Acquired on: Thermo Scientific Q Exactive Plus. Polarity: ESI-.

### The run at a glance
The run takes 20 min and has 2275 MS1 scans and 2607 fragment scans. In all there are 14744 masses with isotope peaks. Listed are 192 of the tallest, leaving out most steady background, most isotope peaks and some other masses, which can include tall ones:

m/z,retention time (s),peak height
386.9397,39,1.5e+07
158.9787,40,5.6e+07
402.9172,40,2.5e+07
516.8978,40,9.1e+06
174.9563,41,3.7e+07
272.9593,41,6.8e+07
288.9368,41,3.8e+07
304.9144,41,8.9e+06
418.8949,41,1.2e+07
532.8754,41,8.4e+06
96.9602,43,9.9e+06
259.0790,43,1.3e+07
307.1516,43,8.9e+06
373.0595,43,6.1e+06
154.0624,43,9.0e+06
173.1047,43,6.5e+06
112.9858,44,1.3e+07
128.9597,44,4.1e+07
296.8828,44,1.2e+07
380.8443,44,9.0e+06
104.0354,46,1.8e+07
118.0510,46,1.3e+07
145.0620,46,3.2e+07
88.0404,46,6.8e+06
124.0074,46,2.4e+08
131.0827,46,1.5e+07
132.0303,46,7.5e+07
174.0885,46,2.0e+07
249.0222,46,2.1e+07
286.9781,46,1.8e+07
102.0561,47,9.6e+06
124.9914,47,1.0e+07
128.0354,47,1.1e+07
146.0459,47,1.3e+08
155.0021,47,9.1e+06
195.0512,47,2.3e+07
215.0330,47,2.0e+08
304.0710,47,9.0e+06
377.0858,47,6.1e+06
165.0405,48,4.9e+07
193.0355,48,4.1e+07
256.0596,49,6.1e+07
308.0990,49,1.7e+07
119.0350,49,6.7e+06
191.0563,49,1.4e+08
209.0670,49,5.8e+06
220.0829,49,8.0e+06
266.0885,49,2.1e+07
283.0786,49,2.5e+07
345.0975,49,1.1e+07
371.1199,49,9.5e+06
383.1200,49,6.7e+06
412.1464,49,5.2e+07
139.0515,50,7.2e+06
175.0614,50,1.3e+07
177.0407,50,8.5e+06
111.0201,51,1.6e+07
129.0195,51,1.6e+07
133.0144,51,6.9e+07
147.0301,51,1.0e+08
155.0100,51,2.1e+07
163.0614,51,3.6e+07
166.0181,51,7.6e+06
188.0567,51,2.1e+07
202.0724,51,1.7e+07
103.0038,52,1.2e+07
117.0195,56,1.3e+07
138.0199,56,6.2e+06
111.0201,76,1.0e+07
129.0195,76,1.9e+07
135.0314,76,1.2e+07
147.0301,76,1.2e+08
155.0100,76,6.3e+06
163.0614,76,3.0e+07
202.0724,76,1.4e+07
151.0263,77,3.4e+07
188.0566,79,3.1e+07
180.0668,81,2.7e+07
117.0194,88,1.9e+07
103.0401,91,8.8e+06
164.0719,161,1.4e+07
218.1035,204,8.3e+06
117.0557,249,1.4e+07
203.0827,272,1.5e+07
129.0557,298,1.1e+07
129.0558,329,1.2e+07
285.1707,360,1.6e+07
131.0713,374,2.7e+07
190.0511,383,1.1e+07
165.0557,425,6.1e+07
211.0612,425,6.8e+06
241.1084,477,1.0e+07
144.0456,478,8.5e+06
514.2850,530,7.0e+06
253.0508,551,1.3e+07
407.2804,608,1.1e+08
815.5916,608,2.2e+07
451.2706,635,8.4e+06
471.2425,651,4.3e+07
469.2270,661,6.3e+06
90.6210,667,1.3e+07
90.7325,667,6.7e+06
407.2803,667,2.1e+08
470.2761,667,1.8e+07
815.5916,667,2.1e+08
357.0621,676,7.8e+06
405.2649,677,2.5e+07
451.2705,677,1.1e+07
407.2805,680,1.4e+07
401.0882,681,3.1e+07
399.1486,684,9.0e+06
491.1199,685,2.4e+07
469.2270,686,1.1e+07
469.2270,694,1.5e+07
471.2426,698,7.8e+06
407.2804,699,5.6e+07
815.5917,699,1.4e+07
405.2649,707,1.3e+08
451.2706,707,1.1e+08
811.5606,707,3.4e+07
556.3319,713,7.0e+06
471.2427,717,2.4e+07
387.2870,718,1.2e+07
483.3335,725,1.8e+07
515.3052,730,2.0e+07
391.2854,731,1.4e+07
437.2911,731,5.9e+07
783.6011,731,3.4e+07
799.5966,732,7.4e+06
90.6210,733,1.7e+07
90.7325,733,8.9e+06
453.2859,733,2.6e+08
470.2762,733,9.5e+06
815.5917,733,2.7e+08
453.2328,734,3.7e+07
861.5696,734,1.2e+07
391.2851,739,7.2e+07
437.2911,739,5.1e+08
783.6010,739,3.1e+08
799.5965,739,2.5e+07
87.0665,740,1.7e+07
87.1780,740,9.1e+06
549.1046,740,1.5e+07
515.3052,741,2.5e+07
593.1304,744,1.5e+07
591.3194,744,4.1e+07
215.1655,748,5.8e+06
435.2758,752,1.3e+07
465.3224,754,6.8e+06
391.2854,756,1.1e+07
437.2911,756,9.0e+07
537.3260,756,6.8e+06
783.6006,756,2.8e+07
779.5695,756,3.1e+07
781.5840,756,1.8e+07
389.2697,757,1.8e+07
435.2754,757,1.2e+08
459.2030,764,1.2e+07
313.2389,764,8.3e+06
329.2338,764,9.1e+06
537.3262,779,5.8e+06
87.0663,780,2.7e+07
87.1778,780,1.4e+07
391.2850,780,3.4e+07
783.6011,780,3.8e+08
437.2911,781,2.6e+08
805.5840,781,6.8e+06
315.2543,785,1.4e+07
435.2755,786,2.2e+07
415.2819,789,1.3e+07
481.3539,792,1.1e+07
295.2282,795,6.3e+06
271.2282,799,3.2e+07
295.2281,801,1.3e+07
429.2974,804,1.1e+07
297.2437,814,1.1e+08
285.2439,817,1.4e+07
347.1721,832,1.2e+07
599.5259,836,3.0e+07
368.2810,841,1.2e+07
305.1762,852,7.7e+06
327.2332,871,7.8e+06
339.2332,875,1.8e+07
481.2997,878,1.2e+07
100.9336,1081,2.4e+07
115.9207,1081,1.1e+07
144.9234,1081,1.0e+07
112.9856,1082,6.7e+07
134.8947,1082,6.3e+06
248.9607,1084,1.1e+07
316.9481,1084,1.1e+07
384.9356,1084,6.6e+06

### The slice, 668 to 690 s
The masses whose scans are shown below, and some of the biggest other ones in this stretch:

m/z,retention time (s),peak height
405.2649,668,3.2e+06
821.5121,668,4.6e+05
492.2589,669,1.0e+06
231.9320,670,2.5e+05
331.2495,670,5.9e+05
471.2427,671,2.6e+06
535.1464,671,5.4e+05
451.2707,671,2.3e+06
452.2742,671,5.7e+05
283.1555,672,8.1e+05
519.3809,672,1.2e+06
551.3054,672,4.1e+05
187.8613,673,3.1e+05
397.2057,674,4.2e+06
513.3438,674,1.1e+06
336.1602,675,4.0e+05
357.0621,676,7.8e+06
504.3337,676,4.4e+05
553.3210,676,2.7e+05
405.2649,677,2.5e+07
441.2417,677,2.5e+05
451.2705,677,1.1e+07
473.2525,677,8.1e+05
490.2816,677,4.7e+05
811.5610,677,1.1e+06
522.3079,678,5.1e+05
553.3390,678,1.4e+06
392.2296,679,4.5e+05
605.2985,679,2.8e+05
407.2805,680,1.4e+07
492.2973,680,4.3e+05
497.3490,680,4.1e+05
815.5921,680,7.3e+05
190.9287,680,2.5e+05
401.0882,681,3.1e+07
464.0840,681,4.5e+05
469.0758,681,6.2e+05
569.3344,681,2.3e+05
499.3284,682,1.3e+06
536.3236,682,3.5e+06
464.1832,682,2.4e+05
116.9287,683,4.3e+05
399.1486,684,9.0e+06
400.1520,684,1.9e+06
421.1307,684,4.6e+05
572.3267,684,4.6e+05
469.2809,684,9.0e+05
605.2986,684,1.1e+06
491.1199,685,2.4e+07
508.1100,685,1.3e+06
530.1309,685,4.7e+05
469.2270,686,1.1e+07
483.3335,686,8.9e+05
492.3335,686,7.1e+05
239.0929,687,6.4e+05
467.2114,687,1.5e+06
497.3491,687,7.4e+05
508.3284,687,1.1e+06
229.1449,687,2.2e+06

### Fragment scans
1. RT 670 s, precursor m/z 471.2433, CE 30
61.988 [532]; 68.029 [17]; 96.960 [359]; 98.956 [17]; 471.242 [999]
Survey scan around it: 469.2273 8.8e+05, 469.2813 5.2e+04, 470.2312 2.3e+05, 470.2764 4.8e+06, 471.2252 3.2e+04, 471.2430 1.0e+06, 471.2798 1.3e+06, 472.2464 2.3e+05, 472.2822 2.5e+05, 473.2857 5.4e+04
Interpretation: Tentative composition C24H39O7S-. The spectrum may be mixed.

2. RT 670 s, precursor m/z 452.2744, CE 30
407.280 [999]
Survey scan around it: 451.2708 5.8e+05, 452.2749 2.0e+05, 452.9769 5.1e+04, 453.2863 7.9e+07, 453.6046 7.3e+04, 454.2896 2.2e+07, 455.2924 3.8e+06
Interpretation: Tentative composition C25H39O7-. The selected precursor is its M+1 isotope peak. (p = 0.89)

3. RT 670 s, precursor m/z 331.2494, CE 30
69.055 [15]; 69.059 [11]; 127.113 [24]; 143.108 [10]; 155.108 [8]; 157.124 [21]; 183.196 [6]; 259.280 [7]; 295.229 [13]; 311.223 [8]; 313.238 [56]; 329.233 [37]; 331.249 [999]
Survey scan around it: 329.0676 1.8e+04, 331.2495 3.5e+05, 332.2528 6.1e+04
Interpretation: C18H35O5-; most likely C18H36O5 as [M-H]-. No structure assigned. (p = 0.96). Likely class: Fatty Acyls.
Peak assignments:
  331.249 precursor
  313.238 C18H33O4-
  295.229 C18H31O3-
  157.124 C9H17O2-
  155.108 C9H15O2-
  143.108 C8H15O2-
  127.113 C8H15O-

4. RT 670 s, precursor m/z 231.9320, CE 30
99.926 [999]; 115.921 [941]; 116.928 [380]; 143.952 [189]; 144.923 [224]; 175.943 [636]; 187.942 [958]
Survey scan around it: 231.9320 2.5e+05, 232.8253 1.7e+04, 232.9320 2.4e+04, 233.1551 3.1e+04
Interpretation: Reads as inorganic or metal-containing ion. (p = 0.80)

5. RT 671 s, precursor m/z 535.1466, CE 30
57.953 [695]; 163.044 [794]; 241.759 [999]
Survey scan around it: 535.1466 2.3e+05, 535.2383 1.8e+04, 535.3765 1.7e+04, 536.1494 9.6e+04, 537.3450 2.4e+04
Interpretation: Tentative composition C25H27O13-. This scan alone may not settle the call.

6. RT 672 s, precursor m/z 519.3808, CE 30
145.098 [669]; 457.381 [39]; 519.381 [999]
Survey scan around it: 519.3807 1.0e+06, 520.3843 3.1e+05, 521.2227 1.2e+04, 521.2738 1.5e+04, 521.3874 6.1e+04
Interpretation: C30H51N2O5-; most likely C30H52N2O5 as [M-H]-. No structure assigned. (p = 0.89). Likely class: Steroids and steroid derivatives.
Peak assignments:
  519.381 precursor
  457.381 C29H49N2O2-
  145.098 C6H13N2O2-
Structure candidates for C30H52N2O5 [M-H]-, most likely first:
  Lys-HDCA, CC(CCC(=O)NC(CCCCN)C(=O)O)C1CCC2C3CC(O)C4CC(O)CCC4(C)C3CCC12C (in silico) 0.12
  CC(CCC(=O)NCCCCC(N)C(=O)O)C1CCC2C3CCC4CC(O)CCC4(C)C3CC(O)C12C 0.11
  Lys-CDCA, CC(CCC(=O)NC(CCCCN)C(=O)O)C1CCC2C3C(O)CC4CC(O)CCC4(C)C3CCC12C 0.09
  Lys-DCA, CC(CCC(=O)NC(CCCCN)C(=O)O)C1CCC2C3CCC4CC(O)CCC4(C)C3CC(O)C12C 0.04
  CC(CCC(=O)NCCCCC(N)C(=O)O)C1CCC2C3C(O)CC4CC(O)CCC4(C)C3CCC12C (in silico) 0.03
  other 0.61

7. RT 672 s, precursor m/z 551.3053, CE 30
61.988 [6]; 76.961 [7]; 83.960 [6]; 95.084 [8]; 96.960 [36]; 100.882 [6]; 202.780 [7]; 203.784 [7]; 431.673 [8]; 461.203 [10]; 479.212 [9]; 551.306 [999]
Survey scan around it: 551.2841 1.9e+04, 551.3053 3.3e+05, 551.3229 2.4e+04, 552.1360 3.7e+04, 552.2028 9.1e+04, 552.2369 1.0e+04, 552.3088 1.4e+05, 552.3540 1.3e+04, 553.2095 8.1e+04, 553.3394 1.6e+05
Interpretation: Ranked ion formulas (unconfirmed): C30H47O7S- 0.28. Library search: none.

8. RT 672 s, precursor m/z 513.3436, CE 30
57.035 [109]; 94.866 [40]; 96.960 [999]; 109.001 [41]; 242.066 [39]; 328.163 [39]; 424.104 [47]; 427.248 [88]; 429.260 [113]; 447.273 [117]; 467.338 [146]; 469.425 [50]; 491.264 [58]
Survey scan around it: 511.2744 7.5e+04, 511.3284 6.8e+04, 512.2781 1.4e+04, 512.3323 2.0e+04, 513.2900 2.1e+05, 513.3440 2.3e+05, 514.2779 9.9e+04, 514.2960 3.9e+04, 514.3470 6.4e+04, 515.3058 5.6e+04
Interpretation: Tentative composition C28H49O8-.

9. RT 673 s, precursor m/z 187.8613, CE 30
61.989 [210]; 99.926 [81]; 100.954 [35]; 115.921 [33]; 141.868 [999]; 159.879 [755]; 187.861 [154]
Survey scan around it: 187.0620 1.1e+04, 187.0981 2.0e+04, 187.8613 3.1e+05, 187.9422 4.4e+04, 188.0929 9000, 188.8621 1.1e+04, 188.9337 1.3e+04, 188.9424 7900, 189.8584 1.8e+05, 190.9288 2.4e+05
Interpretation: Reads as inorganic or metal-containing ion. (p = 0.80)

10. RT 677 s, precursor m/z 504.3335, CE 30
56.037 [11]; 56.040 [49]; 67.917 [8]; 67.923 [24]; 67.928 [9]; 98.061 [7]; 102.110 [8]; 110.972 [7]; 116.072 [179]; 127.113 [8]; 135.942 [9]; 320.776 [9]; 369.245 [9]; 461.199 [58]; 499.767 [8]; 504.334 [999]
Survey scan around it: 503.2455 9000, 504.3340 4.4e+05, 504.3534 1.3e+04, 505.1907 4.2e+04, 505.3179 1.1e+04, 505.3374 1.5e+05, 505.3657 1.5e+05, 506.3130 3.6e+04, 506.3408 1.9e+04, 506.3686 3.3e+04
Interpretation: Tentative composition C29H46NO6-. (p = 0.60). Likely class: Steroids and steroid derivatives.
Peak assignments:
  504.334 precursor
  127.113 C8H15O-
  116.072 C5H10NO2-

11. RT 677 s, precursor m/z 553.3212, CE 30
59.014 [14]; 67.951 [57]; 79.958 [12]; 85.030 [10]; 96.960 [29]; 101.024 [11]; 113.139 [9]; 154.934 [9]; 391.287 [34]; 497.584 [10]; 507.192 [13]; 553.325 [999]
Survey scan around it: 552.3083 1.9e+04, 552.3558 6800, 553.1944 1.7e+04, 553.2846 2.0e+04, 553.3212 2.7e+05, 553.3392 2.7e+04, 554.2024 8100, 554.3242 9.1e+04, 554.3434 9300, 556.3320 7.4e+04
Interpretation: No confident formula. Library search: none.

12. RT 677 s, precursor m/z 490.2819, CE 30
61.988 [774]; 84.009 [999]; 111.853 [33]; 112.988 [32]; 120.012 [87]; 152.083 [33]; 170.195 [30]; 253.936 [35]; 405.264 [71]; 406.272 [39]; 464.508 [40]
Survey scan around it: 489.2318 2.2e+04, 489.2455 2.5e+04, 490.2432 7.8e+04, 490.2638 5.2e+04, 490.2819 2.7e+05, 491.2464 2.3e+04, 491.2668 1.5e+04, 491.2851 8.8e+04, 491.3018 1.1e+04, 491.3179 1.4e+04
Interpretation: Tentative composition C27H40NO7-. This scan alone may not settle the call. (p = 0.75).
Peak assignments:
  405.264 C24H37O5-
  84.009 C3H2NO2-

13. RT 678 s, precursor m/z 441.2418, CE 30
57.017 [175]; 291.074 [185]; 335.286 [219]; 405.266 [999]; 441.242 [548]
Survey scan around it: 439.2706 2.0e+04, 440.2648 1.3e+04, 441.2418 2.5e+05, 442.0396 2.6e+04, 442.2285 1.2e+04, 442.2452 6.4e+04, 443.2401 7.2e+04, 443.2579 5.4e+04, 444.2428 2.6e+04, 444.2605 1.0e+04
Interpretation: Tentative composition C24H38ClO5-.

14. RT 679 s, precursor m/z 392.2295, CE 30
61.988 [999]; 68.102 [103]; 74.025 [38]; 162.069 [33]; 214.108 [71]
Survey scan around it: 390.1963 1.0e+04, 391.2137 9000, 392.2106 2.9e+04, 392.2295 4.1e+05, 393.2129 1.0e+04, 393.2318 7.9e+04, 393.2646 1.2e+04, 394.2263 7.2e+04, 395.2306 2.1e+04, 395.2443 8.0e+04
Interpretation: Precursor ion composition C18H34NO8-; no structure assigned.
Peak assignments:
  214.108 C10H16NO4-

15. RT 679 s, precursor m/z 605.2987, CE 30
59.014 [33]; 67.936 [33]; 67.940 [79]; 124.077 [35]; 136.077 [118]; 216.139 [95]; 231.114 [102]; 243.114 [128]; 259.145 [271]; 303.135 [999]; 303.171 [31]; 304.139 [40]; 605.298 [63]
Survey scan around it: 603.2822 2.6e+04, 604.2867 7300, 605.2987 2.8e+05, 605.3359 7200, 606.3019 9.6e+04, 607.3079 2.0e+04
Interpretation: Ranked ion formulas (unconfirmed): C33H41N4O7- 0.19. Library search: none.

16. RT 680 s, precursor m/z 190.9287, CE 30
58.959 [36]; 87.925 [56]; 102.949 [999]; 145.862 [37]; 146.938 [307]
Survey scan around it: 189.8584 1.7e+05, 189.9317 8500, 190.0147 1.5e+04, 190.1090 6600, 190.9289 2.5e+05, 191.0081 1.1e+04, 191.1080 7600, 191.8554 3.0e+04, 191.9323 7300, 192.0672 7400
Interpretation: Reads as inorganic or metal-containing ion. (p = 0.80)

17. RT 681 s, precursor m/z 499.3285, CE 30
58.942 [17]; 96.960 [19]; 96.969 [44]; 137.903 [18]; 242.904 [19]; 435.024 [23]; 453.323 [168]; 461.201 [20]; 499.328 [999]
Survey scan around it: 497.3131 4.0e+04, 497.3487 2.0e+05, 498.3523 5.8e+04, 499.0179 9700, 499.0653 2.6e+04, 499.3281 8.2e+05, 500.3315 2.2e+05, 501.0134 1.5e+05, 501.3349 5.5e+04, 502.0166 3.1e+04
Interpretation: Tentative composition C27H47O8-. (p = 0.73).
Peak assignments:
  499.328 precursor
  453.323 C26H45O6-

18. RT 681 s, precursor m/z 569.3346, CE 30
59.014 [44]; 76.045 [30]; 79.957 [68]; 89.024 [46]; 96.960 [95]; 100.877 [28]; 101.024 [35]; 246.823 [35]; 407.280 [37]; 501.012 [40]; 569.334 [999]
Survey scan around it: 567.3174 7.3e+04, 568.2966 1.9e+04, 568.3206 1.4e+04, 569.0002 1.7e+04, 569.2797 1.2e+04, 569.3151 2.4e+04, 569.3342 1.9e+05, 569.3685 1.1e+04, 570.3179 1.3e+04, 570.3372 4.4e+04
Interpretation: Composition C30H49O10-; not identified further. This scan alone may not settle the call.

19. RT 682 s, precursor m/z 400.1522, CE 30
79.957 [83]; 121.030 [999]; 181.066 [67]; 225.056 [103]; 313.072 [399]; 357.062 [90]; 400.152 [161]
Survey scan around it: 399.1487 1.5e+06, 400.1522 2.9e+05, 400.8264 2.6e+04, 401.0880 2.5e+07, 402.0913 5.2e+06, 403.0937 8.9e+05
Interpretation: C19H27O7S-; most likely C19H28O7S as [M-H]-. No structure assigned. (p = 0.92) Likely class: Benzopyrans. The selected precursor is its M+1 isotope peak.

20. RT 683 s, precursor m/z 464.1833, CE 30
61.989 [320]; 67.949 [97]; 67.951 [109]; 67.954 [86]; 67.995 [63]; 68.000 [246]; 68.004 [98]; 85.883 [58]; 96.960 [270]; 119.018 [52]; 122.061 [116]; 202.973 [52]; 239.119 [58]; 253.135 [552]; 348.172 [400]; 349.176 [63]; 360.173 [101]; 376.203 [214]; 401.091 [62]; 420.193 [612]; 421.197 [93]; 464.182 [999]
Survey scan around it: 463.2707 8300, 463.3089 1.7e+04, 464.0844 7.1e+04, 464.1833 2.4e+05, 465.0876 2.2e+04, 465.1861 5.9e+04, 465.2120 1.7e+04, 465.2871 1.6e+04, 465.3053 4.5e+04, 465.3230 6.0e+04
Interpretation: Composition C25H26N3O6-; not identified further. (p = 0.99).
Peak assignments:
  464.182 precursor
  420.193 C24H26N3O4-
  376.203 C23H26N3O2-
  360.173 C24H24O3-•
  348.172 C21H22N3O2-
  253.135 C16H17N2O-
  239.119 C15H15N2O-
  122.061 C7H8NO-

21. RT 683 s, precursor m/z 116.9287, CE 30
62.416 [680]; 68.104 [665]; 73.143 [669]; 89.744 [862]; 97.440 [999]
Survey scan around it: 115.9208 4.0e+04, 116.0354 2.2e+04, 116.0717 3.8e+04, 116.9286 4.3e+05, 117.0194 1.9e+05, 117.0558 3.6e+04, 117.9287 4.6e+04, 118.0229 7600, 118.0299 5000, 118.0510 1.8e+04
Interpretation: Reads as inorganic or metal-containing ion. This scan alone may not settle the call. (p = 0.72)

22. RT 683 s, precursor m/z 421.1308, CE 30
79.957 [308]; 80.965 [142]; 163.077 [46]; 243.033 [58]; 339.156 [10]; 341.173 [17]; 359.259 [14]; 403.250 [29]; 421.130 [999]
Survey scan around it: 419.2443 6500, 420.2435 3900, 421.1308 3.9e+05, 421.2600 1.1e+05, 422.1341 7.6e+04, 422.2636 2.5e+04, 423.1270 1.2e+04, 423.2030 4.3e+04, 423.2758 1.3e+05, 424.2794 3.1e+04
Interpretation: C19H26NaO7S-; most likely C19H28O7S as [M+Na-2H]-. No structure assigned. (p = 0.92). Likely class: Benzopyrans. This ion alone may not settle the call.
Peak assignments:
  421.130 precursor
  341.173 C19H26NaO4-
  243.033 C10H11O5S-
  163.077 C10H11O2-
  80.965 HO3S-

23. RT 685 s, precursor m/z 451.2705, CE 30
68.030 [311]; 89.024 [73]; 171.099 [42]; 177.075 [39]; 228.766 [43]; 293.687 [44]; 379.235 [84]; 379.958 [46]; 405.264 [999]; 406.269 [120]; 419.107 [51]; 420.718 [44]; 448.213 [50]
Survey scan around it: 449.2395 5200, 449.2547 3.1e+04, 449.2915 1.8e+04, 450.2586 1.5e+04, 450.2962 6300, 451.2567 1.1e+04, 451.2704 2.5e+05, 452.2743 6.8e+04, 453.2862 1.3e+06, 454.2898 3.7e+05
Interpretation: Elutes with scan 13, and together they fit one molecule, C24H38O5, as [M+Cl]- there and [M+HCOO]- here. The ion is then C25H39O7-.
Peak assignments:
  405.264 C24H37O5-
  89.024 C3H5O3-

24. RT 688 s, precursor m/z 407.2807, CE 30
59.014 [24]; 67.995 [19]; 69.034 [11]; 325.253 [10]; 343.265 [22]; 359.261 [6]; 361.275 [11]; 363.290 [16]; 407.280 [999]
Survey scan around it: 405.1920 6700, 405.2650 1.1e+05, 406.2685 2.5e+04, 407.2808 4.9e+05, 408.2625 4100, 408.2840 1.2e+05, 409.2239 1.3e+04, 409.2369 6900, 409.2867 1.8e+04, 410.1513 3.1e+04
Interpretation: Composition C24H39O5-; not identified further. (p = 1.00).
Peak assignments:
  407.280 precursor
  363.290 C23H39O3-
  361.275 C23H37O3-
  325.253 C23H33O-
  69.034 C4H5O-
  59.014 C2H3O2-

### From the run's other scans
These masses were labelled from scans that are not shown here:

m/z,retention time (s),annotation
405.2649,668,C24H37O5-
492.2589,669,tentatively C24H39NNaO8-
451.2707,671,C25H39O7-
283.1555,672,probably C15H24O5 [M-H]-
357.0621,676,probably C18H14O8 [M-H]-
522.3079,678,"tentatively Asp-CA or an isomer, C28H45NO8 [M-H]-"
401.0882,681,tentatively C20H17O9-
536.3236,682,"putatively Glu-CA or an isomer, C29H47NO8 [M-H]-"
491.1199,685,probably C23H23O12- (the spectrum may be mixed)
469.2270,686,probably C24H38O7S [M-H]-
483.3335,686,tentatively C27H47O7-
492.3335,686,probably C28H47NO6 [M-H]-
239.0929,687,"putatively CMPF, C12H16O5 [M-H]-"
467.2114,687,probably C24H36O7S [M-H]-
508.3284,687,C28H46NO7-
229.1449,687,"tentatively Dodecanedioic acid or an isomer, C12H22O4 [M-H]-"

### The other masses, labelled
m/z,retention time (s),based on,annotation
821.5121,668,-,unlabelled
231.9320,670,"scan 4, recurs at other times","probably an inorganic or metal-containing ion (perhaps background, or a peak's tail)"
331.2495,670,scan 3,probably C18H36O5 [M-H]-
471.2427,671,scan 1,tentatively C24H39O7S- (the spectrum may be mixed)
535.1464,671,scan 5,tentatively C25H27O13-
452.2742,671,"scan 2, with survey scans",probably an isotope peak of 451.2707
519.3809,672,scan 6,probably C30H52N2O5 [M-H]-
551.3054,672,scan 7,unlabelled
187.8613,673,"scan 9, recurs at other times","probably an inorganic or metal-containing ion (perhaps background, or a peak's tail)"
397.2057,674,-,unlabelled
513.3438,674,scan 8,tentatively C28H49O8-
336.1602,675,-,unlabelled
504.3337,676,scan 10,tentatively C29H46NO6-
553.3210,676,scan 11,unlabelled
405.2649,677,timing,probably [M-H]- of the molecule that gives 451.2705 (C24H38O5)
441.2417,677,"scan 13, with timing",probably [M+Cl]- of the molecule that gives 451.2705 (C24H38O5)
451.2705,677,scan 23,"probably C25H39O7-, which with 405.2649, 441.2417 and 473.2525 fits [M+HCOO]- of C24H38O5"
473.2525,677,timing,probably [M-H+HCOONa]- of the molecule that gives 451.2705 (C24H38O5)
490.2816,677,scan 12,tentatively C27H40NO7-
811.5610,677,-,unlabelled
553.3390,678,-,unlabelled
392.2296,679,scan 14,C18H34NO8-
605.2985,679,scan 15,unlabelled
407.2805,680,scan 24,C24H39O5-
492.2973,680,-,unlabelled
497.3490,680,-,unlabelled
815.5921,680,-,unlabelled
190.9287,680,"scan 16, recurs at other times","probably an inorganic or metal-containing ion (perhaps background, or a peak's tail)"
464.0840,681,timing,probably [M+NO3]- of the molecule that gives 401.0882 (tentatively C20H18O9)
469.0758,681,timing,probably [M-H+HCOONa]- of the molecule that gives 401.0882 (tentatively C20H18O9)
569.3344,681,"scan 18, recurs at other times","probably C30H49O10- (perhaps background, or a peak's tail)"
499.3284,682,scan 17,tentatively C27H47O8-
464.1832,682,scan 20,C25H26N3O6-
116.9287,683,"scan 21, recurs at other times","probably an inorganic or metal-containing ion (perhaps background, or a peak's tail)"
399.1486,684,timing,probably [M-H]- of the molecule that gives 421.1307 (C19H28O7S)
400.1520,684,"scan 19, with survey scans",probably an isotope peak of 399.1486
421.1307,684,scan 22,probably C19H28O7S [M+Na-2H]-
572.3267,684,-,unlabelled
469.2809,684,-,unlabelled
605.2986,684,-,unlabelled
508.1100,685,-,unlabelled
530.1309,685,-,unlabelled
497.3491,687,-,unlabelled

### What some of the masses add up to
- At 677 s, 4 masses probably come from one molecule, C24H38O5: 451.2705 [M+HCOO]-, 405.2649 [M-H]-, 441.2417 [M+Cl]- and 473.2525 [M-H+HCOONa]-.
- At 681 s, 3 masses probably come from one molecule, C20H18O9: 401.0882 [M-H]-, 464.0840 [M+NO3]- and 469.0758 [M-H+HCOONa]-.
- At 684 s, 2 masses probably come from one molecule, C19H28O7S: 421.1307 [M+Na-2H]- and 399.1486 [M-H]-.